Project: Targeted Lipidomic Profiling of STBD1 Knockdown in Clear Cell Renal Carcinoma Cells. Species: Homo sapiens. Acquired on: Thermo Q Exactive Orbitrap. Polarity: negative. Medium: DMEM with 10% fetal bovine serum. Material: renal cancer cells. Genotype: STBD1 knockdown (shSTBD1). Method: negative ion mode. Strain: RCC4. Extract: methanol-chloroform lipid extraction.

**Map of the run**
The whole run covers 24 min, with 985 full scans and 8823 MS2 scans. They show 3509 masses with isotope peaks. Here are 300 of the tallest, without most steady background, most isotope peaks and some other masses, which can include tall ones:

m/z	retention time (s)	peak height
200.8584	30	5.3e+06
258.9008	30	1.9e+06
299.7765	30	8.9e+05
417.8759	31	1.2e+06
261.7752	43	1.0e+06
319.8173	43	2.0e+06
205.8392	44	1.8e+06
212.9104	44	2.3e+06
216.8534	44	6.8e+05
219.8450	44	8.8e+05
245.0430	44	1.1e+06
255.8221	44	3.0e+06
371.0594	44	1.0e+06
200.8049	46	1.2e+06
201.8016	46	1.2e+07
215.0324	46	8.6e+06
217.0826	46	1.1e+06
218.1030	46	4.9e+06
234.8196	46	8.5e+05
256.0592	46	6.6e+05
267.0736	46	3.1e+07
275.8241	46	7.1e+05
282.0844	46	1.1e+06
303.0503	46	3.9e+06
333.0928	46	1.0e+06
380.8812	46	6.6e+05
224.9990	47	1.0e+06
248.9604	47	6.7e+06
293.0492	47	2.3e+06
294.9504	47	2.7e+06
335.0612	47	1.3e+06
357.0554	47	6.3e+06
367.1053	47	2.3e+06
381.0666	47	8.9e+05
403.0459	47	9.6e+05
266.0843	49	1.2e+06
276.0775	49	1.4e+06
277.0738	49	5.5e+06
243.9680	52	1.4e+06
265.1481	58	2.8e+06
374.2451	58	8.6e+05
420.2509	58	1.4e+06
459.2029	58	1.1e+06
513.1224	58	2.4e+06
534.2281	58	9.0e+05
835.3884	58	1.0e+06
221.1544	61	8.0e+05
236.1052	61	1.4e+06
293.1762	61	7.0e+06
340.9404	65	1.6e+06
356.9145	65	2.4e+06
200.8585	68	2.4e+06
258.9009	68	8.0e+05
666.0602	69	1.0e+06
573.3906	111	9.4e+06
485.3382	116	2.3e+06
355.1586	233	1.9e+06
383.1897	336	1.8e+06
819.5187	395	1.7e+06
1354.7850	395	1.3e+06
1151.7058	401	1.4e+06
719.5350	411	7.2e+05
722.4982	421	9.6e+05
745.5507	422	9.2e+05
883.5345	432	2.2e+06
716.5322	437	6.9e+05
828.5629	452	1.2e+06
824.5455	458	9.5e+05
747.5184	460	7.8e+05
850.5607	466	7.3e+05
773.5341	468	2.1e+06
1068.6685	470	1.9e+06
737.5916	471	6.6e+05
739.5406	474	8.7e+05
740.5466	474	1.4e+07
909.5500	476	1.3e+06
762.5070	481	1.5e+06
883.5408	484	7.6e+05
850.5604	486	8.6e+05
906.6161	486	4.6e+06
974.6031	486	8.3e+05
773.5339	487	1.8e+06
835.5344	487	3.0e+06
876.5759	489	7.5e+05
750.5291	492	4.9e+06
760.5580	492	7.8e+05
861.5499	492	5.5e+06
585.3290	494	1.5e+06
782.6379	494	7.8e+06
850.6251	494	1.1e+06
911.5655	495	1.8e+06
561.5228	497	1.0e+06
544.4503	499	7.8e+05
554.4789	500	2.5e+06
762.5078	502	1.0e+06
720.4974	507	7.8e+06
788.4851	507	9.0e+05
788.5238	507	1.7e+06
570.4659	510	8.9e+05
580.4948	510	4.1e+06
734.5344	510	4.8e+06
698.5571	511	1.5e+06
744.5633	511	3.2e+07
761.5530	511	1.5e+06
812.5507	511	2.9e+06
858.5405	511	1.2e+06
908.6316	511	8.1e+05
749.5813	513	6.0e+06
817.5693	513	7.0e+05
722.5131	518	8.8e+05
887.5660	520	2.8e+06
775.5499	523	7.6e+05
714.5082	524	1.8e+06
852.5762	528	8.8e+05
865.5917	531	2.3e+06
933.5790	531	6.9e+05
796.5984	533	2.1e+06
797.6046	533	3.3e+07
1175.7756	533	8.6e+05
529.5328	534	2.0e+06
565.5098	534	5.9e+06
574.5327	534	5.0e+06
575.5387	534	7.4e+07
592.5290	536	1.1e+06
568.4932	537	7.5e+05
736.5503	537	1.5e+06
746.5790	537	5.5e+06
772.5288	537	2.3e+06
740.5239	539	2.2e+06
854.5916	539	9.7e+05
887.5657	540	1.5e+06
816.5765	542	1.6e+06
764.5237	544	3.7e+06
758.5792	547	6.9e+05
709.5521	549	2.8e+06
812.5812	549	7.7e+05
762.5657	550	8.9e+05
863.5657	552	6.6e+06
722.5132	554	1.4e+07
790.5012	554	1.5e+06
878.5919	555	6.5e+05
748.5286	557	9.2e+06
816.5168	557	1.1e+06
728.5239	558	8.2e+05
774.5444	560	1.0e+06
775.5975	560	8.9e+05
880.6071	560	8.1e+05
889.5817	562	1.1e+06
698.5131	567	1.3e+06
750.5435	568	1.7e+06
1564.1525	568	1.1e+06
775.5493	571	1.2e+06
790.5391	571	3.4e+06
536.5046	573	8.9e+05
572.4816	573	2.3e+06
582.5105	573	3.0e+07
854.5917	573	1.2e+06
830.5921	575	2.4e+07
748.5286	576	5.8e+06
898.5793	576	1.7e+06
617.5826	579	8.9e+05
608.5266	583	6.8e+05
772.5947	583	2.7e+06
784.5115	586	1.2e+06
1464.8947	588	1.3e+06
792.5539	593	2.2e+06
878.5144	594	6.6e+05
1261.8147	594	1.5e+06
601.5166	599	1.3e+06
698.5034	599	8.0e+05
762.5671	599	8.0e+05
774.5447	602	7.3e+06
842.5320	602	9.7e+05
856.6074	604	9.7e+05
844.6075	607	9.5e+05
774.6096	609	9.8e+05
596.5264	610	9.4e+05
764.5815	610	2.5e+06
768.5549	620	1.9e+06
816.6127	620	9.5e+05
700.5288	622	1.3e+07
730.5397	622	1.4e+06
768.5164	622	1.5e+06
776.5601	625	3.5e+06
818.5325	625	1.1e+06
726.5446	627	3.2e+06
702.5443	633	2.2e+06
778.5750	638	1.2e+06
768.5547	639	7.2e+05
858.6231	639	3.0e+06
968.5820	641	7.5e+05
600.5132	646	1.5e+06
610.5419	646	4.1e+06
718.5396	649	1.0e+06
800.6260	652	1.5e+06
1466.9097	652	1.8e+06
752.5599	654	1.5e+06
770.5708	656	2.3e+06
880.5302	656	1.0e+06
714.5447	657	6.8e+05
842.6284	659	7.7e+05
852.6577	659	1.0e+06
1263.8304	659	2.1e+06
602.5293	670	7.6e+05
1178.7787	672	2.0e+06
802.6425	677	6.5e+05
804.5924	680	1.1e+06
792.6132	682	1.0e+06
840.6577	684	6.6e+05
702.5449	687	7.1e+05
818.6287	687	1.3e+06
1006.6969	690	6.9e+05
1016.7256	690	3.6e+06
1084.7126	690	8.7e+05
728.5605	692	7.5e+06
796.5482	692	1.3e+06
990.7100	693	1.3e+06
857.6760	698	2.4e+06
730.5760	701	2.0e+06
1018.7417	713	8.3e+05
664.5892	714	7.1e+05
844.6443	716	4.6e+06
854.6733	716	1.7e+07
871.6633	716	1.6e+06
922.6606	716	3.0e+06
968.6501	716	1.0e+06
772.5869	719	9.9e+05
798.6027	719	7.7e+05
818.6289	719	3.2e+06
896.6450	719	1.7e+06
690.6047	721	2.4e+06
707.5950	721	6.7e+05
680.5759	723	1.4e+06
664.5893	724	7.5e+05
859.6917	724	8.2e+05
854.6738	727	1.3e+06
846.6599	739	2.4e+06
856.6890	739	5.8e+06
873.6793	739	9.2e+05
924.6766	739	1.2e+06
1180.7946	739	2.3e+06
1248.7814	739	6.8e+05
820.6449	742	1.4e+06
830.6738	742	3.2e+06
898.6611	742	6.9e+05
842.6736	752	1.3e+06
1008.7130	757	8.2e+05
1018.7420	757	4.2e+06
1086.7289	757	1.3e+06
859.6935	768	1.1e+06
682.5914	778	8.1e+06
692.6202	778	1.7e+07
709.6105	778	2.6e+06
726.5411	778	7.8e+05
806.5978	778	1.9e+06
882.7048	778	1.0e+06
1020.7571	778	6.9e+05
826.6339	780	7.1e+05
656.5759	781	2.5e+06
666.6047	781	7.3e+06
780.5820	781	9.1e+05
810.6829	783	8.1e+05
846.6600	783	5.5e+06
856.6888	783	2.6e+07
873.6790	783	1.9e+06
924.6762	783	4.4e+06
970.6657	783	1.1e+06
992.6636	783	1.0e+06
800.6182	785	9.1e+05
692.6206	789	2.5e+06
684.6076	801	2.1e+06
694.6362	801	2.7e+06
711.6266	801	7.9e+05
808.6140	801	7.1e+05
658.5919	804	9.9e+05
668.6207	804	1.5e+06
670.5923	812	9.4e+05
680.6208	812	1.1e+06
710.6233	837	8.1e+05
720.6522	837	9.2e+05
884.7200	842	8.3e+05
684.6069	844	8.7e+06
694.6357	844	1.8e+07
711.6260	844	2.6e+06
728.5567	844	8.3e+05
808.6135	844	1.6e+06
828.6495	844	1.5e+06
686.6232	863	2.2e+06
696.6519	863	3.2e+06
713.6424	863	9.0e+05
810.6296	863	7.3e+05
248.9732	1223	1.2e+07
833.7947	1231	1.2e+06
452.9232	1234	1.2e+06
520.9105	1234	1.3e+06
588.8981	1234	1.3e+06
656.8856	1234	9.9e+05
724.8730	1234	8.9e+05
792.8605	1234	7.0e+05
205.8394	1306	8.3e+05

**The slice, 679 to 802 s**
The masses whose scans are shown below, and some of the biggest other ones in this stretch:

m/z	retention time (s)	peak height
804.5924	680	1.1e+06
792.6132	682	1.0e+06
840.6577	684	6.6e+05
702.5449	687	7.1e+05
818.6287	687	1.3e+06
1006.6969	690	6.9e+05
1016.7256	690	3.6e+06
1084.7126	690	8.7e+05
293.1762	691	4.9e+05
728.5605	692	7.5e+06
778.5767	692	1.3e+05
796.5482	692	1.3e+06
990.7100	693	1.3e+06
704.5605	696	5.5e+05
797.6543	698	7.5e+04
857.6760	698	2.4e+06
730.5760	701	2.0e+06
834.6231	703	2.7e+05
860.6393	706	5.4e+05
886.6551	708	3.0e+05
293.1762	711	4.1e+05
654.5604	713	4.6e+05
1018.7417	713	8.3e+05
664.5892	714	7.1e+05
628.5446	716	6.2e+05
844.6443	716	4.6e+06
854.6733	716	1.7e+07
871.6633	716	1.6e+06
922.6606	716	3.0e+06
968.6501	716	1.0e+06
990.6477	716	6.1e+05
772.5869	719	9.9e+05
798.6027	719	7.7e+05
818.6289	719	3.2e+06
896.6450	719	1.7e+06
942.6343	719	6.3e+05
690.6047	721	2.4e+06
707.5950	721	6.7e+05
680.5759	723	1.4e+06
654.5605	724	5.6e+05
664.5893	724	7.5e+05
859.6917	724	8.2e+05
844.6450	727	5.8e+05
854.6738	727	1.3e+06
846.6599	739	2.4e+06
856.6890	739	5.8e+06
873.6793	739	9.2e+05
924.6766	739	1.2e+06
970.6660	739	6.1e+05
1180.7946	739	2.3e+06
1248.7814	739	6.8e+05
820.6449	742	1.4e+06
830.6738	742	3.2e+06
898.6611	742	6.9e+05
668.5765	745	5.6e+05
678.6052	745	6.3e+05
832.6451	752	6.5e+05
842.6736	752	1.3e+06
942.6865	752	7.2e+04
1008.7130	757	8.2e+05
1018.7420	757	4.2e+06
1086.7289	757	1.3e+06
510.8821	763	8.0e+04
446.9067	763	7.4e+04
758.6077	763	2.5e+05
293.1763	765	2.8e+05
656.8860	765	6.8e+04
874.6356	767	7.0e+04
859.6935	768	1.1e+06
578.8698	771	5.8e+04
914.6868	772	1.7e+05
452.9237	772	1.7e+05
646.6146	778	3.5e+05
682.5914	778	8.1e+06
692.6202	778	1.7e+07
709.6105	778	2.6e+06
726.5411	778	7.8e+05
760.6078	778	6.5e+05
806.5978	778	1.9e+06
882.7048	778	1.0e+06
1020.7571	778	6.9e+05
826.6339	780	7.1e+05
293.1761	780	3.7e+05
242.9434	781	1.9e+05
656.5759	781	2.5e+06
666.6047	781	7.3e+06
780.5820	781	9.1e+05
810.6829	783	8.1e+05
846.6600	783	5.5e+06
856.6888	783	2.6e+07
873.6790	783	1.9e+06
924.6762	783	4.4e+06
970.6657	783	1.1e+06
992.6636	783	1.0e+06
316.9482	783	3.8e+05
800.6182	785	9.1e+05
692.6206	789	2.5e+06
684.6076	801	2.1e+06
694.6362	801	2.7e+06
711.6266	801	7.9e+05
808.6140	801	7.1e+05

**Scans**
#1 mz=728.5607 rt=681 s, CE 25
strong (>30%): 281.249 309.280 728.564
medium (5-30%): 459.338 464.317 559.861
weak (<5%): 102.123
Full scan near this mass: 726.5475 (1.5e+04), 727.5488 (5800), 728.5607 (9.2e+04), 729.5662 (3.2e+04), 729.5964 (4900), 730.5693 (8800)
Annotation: [M-H]- of PE O-36:2, C41H80NO7P.
Peaks:
  728.564 C41H79NO7P- (precursor)
  309.280 C20H37O2-
  281.249 C18H33O2-

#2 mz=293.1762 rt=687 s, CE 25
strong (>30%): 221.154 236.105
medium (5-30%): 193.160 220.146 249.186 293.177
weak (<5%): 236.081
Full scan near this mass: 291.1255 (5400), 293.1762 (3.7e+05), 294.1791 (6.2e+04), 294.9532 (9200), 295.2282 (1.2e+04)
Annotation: The ion is C17H25O4-.
Peaks:
  293.177 C17H25O4- (precursor)
  249.186 C16H25O2- (CO2 lost)
  236.105 C13H16O4-•
  221.154 C14H21O2- (C3H4O2 lost)
  220.146 C14H20O2-•
  193.160 C13H21O-

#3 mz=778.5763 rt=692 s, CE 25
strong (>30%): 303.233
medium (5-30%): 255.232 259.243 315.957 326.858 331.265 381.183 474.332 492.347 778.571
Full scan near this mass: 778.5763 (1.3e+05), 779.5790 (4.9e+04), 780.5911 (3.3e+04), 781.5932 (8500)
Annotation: The ion is C45H81NO7P-.
Peaks:
  778.571 C45H81NO7P- (precursor)
  381.183 C20H30O5P-
  331.265 C22H35O2-
  303.233 C20H31O2-
  259.243 C19H31-
  255.232 C16H31O2-

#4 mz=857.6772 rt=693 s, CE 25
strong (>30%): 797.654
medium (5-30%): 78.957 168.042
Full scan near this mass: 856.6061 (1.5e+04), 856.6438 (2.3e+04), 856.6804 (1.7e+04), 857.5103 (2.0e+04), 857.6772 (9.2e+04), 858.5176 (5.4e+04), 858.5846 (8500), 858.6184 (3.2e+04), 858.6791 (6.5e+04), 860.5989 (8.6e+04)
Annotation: SM 42:2;O2, C47H93N2O6P, [M+HCOO]-; sphingomyelin by its class-specific fragments.
Peaks:
  797.654 C46H90N2O6P- (C2H4O2 lost)
  168.042 C4H11NO4P-

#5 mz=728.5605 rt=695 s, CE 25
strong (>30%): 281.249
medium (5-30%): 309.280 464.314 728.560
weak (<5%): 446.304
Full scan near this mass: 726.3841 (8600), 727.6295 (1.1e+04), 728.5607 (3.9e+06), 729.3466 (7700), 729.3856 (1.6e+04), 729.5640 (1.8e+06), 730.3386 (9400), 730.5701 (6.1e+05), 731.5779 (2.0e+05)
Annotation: The ion is C41H79NO7P-.
Peaks:
  728.560 C41H79NO7P- (precursor)
  464.314 C23H47NO6P-
  309.280 C20H37O2-
  281.249 C18H33O2-

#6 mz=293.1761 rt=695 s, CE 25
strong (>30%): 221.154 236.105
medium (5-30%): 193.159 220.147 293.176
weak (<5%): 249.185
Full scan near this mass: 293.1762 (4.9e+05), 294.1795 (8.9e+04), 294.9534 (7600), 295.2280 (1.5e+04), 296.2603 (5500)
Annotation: The ion is C17H25O4-.
Peaks:
  293.176 C17H25O4- (precursor)
  249.185 C16H25O2- (CO2 lost)
  236.105 C13H16O4-•
  221.154 C14H21O2- (C3H4O2 lost)
  220.147 C14H20O2-•
  193.159 C13H21O-

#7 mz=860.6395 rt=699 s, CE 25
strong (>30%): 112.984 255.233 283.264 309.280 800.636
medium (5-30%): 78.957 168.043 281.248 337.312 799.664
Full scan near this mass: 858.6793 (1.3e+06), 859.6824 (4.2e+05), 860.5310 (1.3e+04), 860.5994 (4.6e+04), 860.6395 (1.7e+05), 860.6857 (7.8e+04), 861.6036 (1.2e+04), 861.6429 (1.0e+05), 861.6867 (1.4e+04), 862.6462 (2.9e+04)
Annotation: C47H91NO10P-; most likely C46H90NO8P as [M+HCOO]-. No structure assigned.
Peaks:
  337.312 C22H41O2-
  309.280 C20H37O2-
  283.264 C18H35O2-
  281.248 C18H33O2-
  255.233 C16H31O2-
  168.043 C4H11NO4P-

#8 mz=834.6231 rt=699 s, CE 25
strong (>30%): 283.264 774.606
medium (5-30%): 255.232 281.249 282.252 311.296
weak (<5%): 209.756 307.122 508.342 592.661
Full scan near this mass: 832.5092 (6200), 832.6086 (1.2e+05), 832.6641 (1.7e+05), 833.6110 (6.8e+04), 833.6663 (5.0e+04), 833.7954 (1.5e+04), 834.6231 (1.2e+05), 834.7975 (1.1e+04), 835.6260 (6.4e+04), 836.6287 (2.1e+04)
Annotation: Fragments are those of a phosphatidylcholine. Mass fits PC 18:0_18:0, C44H88NO8P, as [M+HCOO]-.
Peaks:
  508.342 C25H51NO7P-
  311.296 C20H39O2-
  283.264 C18H35O2-
  281.249 C18H33O2-
  255.232 C16H31O2-

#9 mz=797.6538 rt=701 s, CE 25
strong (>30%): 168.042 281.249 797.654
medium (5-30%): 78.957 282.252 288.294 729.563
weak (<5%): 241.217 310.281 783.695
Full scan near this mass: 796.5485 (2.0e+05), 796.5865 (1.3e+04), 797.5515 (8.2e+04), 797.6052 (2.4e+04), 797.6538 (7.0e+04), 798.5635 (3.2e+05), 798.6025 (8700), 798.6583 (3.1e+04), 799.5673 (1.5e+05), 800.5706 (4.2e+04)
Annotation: Elutes with scan 4, whose fragments include this mass, so it may be a piece broken off in the ion source. Going by this scan only: Best ion formula, uncertain: C46H90N2O6P-. Another ion of the same compound would help confirm this. The spectrum may be mixed.
Peaks:
  797.654 C46H90N2O6P- (precursor)
  281.249 C18H33O2-
  241.217 C15H29O2-
  168.042 C4H11NO4P-

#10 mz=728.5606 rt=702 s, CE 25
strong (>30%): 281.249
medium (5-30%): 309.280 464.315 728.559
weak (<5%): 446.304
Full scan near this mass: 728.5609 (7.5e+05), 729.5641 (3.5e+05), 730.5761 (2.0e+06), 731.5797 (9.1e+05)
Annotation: C41H79NO7P-; most likely C41H80NO7P as [M-H]-. No structure assigned.
Peaks:
  728.559 C41H79NO7P- (precursor)
  464.315 C23H47NO6P-
  309.280 C20H37O2-
  281.249 C18H33O2-

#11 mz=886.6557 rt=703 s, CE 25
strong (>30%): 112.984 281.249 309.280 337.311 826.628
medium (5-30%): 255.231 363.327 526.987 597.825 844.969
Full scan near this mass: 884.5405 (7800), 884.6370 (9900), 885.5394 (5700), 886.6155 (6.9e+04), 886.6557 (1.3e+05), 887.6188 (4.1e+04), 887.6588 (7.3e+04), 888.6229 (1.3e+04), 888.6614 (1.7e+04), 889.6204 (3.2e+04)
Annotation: Lipid: PC 40:2 (C48H92NO8P, [M+HCOO]-). Sum composition; the individual chains are not resolved.
Peaks:
  363.327 C24H43O2-
  337.311 C22H41O2-
  309.280 C20H37O2-
  281.249 C18H33O2-

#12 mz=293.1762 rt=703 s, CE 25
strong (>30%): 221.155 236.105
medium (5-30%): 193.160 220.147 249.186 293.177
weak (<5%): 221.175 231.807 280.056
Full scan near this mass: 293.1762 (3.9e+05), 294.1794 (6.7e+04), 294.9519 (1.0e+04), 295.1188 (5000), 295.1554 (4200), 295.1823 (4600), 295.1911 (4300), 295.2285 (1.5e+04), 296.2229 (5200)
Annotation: The ion is C17H25O4-.
Peaks:
  293.177 C17H25O4- (precursor)
  249.186 C16H25O2- (CO2 lost)
  236.105 C13H16O4-•
  221.155 C14H21O2- (C3H4O2 lost)
  220.147 C14H20O2-•
  193.160 C13H21O-

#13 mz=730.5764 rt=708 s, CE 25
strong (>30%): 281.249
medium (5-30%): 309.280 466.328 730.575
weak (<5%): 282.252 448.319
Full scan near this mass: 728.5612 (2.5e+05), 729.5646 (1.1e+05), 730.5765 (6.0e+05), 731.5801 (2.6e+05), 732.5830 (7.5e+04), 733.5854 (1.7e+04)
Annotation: The ion is C41H81NO7P-.
Peaks:
  730.575 C41H81NO7P- (precursor)
  309.280 C20H37O2-
  281.249 C18H33O2-

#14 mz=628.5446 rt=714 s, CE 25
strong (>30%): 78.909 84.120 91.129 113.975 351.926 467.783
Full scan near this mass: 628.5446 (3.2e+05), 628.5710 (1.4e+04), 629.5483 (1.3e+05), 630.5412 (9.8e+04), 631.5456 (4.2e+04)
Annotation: Likely inorganic or metal-containing ion.

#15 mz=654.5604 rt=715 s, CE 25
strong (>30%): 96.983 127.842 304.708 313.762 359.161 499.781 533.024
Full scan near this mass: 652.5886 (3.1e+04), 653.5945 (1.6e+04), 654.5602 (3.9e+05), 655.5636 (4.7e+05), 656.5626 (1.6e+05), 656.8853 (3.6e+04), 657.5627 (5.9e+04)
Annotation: Likely inorganic or metal-containing ion.

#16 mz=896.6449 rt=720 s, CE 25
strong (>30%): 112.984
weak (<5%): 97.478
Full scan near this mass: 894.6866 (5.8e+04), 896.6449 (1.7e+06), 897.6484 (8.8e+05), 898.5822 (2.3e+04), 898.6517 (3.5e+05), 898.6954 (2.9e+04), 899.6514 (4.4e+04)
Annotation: The ion is C48H89F3NO10-. Another ion of the same compound would help confirm this.

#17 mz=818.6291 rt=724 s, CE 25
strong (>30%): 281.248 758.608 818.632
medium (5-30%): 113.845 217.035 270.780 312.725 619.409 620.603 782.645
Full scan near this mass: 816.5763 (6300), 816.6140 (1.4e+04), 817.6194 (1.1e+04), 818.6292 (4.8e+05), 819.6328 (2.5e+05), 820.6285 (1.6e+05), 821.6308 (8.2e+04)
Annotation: Best ion formula, uncertain: C45H89NO9P-.
Peaks:
  818.632 C45H89NO9P- (precursor)
  758.608 C43H85NO7P- (C2H4O2 lost)
  281.248 C18H33O2-

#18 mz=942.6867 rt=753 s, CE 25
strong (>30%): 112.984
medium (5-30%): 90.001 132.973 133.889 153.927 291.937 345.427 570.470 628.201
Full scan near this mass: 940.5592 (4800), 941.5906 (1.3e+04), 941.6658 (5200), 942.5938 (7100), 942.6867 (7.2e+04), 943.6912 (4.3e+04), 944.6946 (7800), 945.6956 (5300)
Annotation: Best ion formula, uncertain: C50H97NNaO13-. Another ion of the same compound would help confirm this.

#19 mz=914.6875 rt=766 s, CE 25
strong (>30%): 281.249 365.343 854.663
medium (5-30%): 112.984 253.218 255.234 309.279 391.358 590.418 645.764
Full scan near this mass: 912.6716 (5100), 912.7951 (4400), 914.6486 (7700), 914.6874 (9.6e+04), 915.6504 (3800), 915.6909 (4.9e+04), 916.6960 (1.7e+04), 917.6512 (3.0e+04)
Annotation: The fragments point to phosphatidylcholine: PC 18:1_24:1, C50H96NO8P, [M+HCOO]-. Chain lengths come from the fragments; sn-positions and double-bond positions are open.
Peaks:
  854.663 C49H93NO8P- (C2H4O2 lost)
  590.418 C31H61NO7P-
  391.358 C26H47O2-
  365.343 C24H45O2-
  309.279 C20H37O2-
  281.249 C18H33O2-
  253.218 C16H29O2-

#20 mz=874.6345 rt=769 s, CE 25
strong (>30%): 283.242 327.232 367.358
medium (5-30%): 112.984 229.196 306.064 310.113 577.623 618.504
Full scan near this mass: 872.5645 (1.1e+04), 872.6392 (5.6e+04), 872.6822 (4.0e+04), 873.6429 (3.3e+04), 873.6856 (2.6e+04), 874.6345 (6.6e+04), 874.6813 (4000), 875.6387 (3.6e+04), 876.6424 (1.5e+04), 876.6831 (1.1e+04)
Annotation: Tentatively the lipid PS 42:1 (C48H92NO10P, [M-H]-). What was isolated is the M+2 isotope of that ion.

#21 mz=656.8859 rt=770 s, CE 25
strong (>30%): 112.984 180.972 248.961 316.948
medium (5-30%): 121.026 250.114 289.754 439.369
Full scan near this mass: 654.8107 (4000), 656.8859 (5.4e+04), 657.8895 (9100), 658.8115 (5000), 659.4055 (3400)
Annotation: Likely inorganic or metal-containing ion.

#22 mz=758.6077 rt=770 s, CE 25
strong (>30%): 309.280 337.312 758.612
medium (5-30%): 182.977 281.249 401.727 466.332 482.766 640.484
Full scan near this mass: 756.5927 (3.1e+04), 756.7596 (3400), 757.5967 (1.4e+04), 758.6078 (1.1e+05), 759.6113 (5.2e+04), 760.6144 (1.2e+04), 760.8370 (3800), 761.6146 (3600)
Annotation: Probably PE O-38:1, C43H86NO7P, as [M-H]-.
Peaks:
  758.612 C43H85NO7P- (precursor)
  337.312 C22H41O2-
  309.280 C20H37O2-
  281.249 C18H33O2-

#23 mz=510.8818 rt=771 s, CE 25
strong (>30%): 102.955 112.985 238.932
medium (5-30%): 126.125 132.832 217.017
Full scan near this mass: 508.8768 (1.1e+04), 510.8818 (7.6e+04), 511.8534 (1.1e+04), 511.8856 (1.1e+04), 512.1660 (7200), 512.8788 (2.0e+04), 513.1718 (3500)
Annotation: Likely inorganic or metal-containing ion. This scan alone may not settle the call.

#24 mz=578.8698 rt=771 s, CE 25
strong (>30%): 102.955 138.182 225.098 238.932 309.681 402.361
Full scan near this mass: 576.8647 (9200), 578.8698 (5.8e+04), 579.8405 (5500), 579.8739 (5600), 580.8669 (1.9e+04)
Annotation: Likely salt cluster ion: C8H8O16ClNa8-. This scan alone may not settle the call.

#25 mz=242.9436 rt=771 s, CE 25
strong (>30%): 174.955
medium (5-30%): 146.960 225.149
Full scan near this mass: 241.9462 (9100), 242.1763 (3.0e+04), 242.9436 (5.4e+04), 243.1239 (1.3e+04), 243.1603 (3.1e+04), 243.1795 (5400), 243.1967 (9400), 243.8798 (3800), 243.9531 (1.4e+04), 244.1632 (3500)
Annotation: Likely inorganic or metal-containing ion. This scan alone may not settle the call. The spectrum may be mixed.

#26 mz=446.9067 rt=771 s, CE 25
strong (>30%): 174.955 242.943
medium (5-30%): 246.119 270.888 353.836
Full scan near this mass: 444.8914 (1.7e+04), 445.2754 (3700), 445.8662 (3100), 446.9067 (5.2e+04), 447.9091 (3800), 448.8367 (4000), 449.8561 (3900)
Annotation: Likely inorganic or metal-containing ion.

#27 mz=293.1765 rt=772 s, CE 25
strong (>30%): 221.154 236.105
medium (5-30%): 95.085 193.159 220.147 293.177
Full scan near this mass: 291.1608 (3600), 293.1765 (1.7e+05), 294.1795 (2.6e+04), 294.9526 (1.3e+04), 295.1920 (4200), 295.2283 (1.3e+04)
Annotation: C17H25O4-; most likely C17H26O4 as [M-H]-. No structure assigned.
Chance of each structure for C17H26O4 [M-H]-:
  37% CC(C)(C)C1=CC(O)(CCC(=O)O)C=C(C(C)(C)C)C1=O
  4% CCOC(=O)C1=CC(O)(C(C)(C)C)C(=O)C(C(C)(C)C)=C1
  4% (3,5-ditert-butyl-4-hydroxyphenyl) 3-hydroxypropanoate, CC(C)(C)c1cc(OC(=O)CCO)cc(C(C)(C)C)c1O
  55% none of these
Peaks:
  293.177 C17H25O4- (precursor)
  236.105 C13H16O4-•
  221.154 C14H21O2- (C3H4O2 lost)
  220.147 C14H20O2-•
  193.159 C13H21O-

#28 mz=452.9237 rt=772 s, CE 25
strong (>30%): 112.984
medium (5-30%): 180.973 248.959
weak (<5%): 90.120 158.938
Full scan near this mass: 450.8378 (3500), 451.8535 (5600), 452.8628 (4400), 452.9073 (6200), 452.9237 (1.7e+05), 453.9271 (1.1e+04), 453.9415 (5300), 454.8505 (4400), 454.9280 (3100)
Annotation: Likely inorganic or metal-containing ion.

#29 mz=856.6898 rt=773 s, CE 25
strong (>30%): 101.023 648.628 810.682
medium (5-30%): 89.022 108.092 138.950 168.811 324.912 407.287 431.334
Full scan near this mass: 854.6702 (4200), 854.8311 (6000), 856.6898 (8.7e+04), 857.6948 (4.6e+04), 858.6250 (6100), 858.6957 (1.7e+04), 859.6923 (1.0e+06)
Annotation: Best ion formula, uncertain: C49H94NO10-. This scan alone may not settle the call.

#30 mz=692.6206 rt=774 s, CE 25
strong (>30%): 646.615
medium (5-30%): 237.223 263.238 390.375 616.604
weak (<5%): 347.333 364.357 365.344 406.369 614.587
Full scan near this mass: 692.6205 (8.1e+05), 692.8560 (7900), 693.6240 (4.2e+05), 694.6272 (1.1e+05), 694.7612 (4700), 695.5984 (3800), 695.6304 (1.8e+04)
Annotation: The ion is C43H82NO5-.
Peaks:
  646.615 C42H80NO3- (CH2O2 lost)
  616.604 C41H78NO2- (C2H4O3 lost)
  390.375 C26H48NO-
  263.238 C18H31O-
  237.223 C16H29O-

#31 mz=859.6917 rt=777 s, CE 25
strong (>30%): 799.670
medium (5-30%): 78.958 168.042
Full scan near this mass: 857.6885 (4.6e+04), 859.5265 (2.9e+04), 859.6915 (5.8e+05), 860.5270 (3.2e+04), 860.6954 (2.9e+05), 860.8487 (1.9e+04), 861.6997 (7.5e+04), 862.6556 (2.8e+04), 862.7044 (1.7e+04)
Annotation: [M+HCOO]- of SM 42:1;O2, C47H95N2O6P (rule-based lipid annotation). Only the total of carbons and double bonds is known.
Peaks:
  799.670 C46H92N2O6P- (C2H4O2 lost)
  168.042 C4H11NO4P-

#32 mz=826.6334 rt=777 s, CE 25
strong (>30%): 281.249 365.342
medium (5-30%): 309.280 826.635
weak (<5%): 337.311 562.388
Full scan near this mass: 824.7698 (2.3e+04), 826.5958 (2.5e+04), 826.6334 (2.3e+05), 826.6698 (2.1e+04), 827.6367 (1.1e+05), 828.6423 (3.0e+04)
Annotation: The ion is C47H89NO8P-.
Peaks:
  826.635 C47H89NO8P- (precursor)
  562.388 C29H57NO7P-
  365.342 C24H45O2-
  309.280 C20H37O2-
  281.249 C18H33O2-

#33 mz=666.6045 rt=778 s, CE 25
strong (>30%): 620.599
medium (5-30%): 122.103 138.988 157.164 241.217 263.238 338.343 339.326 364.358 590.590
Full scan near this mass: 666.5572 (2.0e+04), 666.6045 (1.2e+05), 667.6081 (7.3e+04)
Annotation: The ion is C41H80NO5-.
Peaks:
  620.599 C40H78NO3- (CH2O2 lost)
  590.590 C39H76NO2- (C2H4O3 lost)
  364.358 C24H46NO-
  339.326 C22H43O2-
  338.343 C22H44NO-
  263.238 C18H31O-
  241.217 C15H29O2-

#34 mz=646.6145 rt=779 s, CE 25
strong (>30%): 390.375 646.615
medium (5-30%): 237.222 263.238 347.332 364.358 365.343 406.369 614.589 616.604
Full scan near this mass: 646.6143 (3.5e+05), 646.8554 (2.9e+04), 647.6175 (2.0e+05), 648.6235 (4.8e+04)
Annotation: Elutes with scan 30, and together they fit one molecule, C42H81NO3, as [M+HCOO]- there and [M-H]- here. The ion is then C42H80NO3-.
Peaks:
  646.615 C42H80NO3- (precursor)
  616.604 C41H78NO2- (CH2O lost)
  614.589 C41H76NO2- (CH4O lost)
  406.369 C26H48NO2-
  390.375 C26H48NO-
  365.343 C24H45O2-
  364.358 C24H46NO-
  347.332 C24H43O-
  263.238 C18H31O-
  237.222 C16H29O-

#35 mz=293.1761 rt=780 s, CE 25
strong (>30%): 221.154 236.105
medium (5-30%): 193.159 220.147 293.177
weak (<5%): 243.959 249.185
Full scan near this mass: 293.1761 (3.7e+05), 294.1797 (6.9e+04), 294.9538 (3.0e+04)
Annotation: The ion is C17H25O4-.
Peaks:
  293.177 C17H25O4- (precursor)
  249.185 C16H25O2- (CO2 lost)
  236.105 C13H16O4-•
  221.154 C14H21O2- (C3H4O2 lost)
  220.147 C14H20O2-•
  193.159 C13H21O-

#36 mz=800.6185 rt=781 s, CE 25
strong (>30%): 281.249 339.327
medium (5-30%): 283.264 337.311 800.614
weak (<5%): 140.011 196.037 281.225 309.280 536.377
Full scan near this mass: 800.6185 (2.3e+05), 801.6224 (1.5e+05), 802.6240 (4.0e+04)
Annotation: Lipid: PE 18:1_22:0 (C45H88NO8P, [M-H]-). Chain lengths come from the fragments; sn-positions and double-bond positions are open.
Peaks:
  800.614 C45H87NO8P- (precursor)
  339.327 C22H43O2-
  337.311 C22H41O2-
  283.264 C18H35O2-
  281.249 C18H33O2-

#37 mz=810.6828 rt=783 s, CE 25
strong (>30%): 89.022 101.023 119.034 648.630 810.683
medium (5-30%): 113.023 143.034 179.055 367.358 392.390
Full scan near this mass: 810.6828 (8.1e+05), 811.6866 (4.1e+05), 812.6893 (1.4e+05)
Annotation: Appears at about the same time as scan 29, and together they fit one molecule, C48H93NO8, as [M+HCOO]- there and [M-H]- here. [M-H]- of HexCer 42:1;O2, C48H93NO8.

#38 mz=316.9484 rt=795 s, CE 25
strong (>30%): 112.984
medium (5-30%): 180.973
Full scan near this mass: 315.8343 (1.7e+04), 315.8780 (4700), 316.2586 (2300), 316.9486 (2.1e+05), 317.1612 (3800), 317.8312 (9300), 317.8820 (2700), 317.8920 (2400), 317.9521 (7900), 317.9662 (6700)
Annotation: Likely inorganic or metal-containing ion.

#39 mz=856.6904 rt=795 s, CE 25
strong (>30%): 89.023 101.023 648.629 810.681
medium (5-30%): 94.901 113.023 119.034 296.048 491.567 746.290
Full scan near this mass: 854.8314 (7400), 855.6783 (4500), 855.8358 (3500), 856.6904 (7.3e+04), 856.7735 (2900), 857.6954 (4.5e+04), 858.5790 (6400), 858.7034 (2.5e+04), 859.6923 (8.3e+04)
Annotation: Appears at about the same time as scan 37, and the two masses fit one molecule, C48H93NO8, as [M-H]- there and [M+HCOO]- here. The ion is then C49H94NO10-.

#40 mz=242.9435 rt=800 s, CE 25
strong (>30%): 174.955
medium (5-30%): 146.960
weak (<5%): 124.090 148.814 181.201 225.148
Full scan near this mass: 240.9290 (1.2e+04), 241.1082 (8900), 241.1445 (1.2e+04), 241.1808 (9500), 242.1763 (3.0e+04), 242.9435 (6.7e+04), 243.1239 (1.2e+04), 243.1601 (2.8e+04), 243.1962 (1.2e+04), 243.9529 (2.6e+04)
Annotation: Likely inorganic or metal-containing ion. This scan alone may not settle the call.

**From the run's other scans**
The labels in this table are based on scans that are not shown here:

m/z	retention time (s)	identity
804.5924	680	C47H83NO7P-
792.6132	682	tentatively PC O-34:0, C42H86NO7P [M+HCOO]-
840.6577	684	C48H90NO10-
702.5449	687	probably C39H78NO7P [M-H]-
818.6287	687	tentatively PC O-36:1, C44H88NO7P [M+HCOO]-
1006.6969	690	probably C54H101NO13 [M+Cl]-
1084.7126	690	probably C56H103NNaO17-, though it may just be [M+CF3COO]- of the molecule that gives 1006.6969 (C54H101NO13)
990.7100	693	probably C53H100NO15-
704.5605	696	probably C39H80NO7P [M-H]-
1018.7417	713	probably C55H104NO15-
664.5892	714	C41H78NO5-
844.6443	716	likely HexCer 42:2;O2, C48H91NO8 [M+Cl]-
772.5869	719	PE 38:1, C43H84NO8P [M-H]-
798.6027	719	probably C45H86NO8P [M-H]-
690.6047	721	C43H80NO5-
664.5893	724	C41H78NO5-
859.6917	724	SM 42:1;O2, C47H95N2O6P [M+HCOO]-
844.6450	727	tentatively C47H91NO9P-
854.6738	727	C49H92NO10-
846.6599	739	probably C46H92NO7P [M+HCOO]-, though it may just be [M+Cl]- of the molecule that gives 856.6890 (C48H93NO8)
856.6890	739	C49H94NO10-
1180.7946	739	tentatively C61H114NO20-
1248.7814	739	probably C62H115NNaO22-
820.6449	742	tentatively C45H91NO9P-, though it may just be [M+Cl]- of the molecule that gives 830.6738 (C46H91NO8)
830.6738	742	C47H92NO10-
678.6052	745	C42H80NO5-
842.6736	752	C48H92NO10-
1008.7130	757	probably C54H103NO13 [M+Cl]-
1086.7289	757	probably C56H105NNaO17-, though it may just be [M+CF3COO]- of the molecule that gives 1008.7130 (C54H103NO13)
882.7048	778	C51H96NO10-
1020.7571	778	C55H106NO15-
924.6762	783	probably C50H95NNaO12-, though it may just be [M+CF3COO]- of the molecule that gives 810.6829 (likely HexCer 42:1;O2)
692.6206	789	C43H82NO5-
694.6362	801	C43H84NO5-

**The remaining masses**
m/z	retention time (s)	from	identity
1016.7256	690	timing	probably [M+HCOO]- of the molecule that gives 1006.6969 (C54H101NO13)
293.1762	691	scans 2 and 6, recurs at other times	C17H25O4- (perhaps background, or a peak's tail)
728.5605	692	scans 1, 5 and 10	PE O-36:2, C41H80NO7P [M-H]-
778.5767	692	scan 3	C45H81NO7P-
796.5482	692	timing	probably [M-H+HCOONa]- of the molecule that gives 728.5605 (PE O-36:2)
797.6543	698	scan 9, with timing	C46H90N2O6P-, probably an in-source fragment of the molecule that gives 857.6760 (SM 42:2;O2)
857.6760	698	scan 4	SM 42:2;O2, C47H93N2O6P [M+HCOO]-
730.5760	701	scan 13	C41H81NO7P-
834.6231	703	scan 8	PC 18:0_18:0, C44H88NO8P [M+HCOO]-
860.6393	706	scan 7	probably C46H90NO8P [M+HCOO]-
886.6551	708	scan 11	PC 40:2, C48H92NO8P [M+HCOO]-
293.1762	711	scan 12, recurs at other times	C17H25O4- (perhaps background, or a peak's tail)
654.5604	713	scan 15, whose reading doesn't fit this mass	unknown
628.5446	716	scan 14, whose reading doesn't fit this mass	unknown
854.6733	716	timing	probably [M+HCOO]- of the molecule that gives 844.6443 (likely HexCer 42:2;O2)
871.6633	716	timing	probably [M+NO3]- of the molecule that gives 844.6443 (likely HexCer 42:2;O2)
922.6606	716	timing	probably [M+CF3COO]- of the molecule that gives 844.6443 (likely HexCer 42:2;O2)
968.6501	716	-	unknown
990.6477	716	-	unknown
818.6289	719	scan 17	tentatively C45H89NO9P-
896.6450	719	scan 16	probably C48H89F3NO10-
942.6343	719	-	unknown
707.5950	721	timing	probably [M+NO3]- of the molecule that gives 690.6047 (C42H79NO3)
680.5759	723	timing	probably [M+Cl]- of the molecule that gives 690.6047 (C42H79NO3)
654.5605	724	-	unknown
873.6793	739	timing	probably [M+NO3]- of the molecule that gives 856.6890 (C48H93NO8)
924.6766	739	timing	probably [M+HCOO+HCOONa]- of the molecule that gives 856.6890 (C48H93NO8)
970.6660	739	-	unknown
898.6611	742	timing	probably [M+HCOO+HCOONa]- of the molecule that gives 830.6738 (C46H91NO8)
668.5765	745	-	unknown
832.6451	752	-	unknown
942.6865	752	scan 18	tentatively C50H97NNaO13-
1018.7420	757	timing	probably [M+HCOO]- of the molecule that gives 1008.7130 (C54H103NO13)
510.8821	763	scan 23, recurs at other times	probably an inorganic or metal-containing ion (perhaps background, or a peak's tail)
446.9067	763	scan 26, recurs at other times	probably an inorganic or metal-containing ion (perhaps background, or a peak's tail)
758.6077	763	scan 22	likely PE O-38:1, C43H86NO7P [M-H]-
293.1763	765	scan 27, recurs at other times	probably C17H26O4 [M-H]- (perhaps background, or a peak's tail)
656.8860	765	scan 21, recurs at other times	probably an inorganic or metal-containing ion (perhaps background, or a peak's tail)
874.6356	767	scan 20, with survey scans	probably an isotope peak of 872.6396
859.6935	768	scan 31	SM 42:1;O2, C47H95N2O6P [M+HCOO]-
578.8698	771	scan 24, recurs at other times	probably a salt cluster ion (perhaps background, or a peak's tail)
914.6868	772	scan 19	PC 18:1_24:1, C50H96NO8P [M+HCOO]-
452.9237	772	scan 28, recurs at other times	probably an inorganic or metal-containing ion (perhaps background, or a peak's tail)
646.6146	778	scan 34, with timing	probably [M-H]- of the molecule that gives 692.6202 (C42H81NO3)
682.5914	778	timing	probably [M+Cl]- of the molecule that gives 692.6202 (C42H81NO3)
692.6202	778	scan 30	C43H82NO5-, which with 646.6146, 682.5914, 709.6105 and 760.6078 fits [M+HCOO]- of C42H81NO3
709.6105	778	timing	probably [M+NO3]- of the molecule that gives 692.6202 (C42H81NO3)
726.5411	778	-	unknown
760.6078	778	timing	probably [M+HCOO+HCOONa]- of the molecule that gives 692.6202 (C42H81NO3)
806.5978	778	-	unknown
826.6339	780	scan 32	C47H89NO8P-
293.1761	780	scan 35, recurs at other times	C17H25O4- (perhaps background, or a peak's tail)
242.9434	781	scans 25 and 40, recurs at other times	probably an inorganic or metal-containing ion (perhaps background, or a peak's tail)
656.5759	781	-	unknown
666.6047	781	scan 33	C41H80NO5-
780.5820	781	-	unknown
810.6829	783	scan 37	likely HexCer 42:1;O2, C48H93NO8 [M-H]-
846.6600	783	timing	probably [M+Cl]- of the molecule that gives 810.6829 (likely HexCer 42:1;O2)
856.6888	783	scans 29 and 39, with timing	probably [M+HCOO]- of the molecule that gives 810.6829 (likely HexCer 42:1;O2)
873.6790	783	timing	probably [M+NO3]- of the molecule that gives 810.6829 (likely HexCer 42:1;O2)
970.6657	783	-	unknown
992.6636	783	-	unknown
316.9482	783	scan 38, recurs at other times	probably an inorganic or metal-containing ion (perhaps background, or a peak's tail)
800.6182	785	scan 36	PE 18:1_22:0, C45H88NO8P [M-H]-
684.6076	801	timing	probably [M+Cl]- of the molecule that gives 694.6362 (C42H83NO3)
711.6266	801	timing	probably [M+NO3]- of the molecule that gives 694.6362 (C42H83NO3)
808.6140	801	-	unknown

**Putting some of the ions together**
- At 690 s, 2 masses probably come from one molecule, C54H101NO13: 1006.6969 [M+Cl]- and 1016.7256 [M+HCOO]-.
- At 692 s, 2 masses probably come from one molecule, PE O-36:2 (C41H80NO7P): 728.5605 [M-H]- and 796.5482 [M-H+HCOONa]-.
- At 698 s, 2 masses probably come from one molecule, SM 42:2;O2 (C47H93N2O6P): 857.6760 [M+HCOO]- and 797.6543 fragment.
- At 716 s, 4 masses probably come from one molecule, likely HexCer 42:2;O2 (C48H91NO8): 844.6443 [M+Cl]-, 854.6733 [M+HCOO]-, 871.6633 [M+NO3]- and 922.6606 [M+CF3COO]-.
- At 721 s, 3 masses probably come from one molecule, C42H79NO3: 690.6047 [M+HCOO]-, 680.5759 [M+Cl]- and 707.5950 [M+NO3]-.
- At 739 s, 3 masses probably come from one molecule, C48H93NO8: 856.6890 [M+HCOO]-, 873.6793 [M+NO3]- and 924.6766 [M+HCOO+HCOONa]-.
- At 742 s, 2 masses probably come from one molecule, C46H91NO8: 830.6738 [M+HCOO]- and 898.6611 [M+HCOO+HCOONa]-.
- At 757 s, 2 masses probably come from one molecule, C54H103NO13: 1008.7130 [M+Cl]- and 1018.7420 [M+HCOO]-.
- At 778 s, 5 masses probably come from one molecule, C42H81NO3: 692.6202 [M+HCOO]-, 646.6146 [M-H]-, 682.5914 [M+Cl]-, 709.6105 [M+NO3]- and 760.6078 [M+HCOO+HCOONa]-.
- At 783 s, 4 masses probably come from one molecule, likely HexCer 42:1;O2 (C48H93NO8): 810.6829 [M-H]-, 856.6888 [M+HCOO]-, 846.6600 [M+Cl]- and 873.6790 [M+NO3]-.
- At 801 s, 3 masses probably come from one molecule, C42H83NO3: 694.6362 [M+HCOO]-, 684.6076 [M+Cl]- and 711.6266 [M+NO3]-.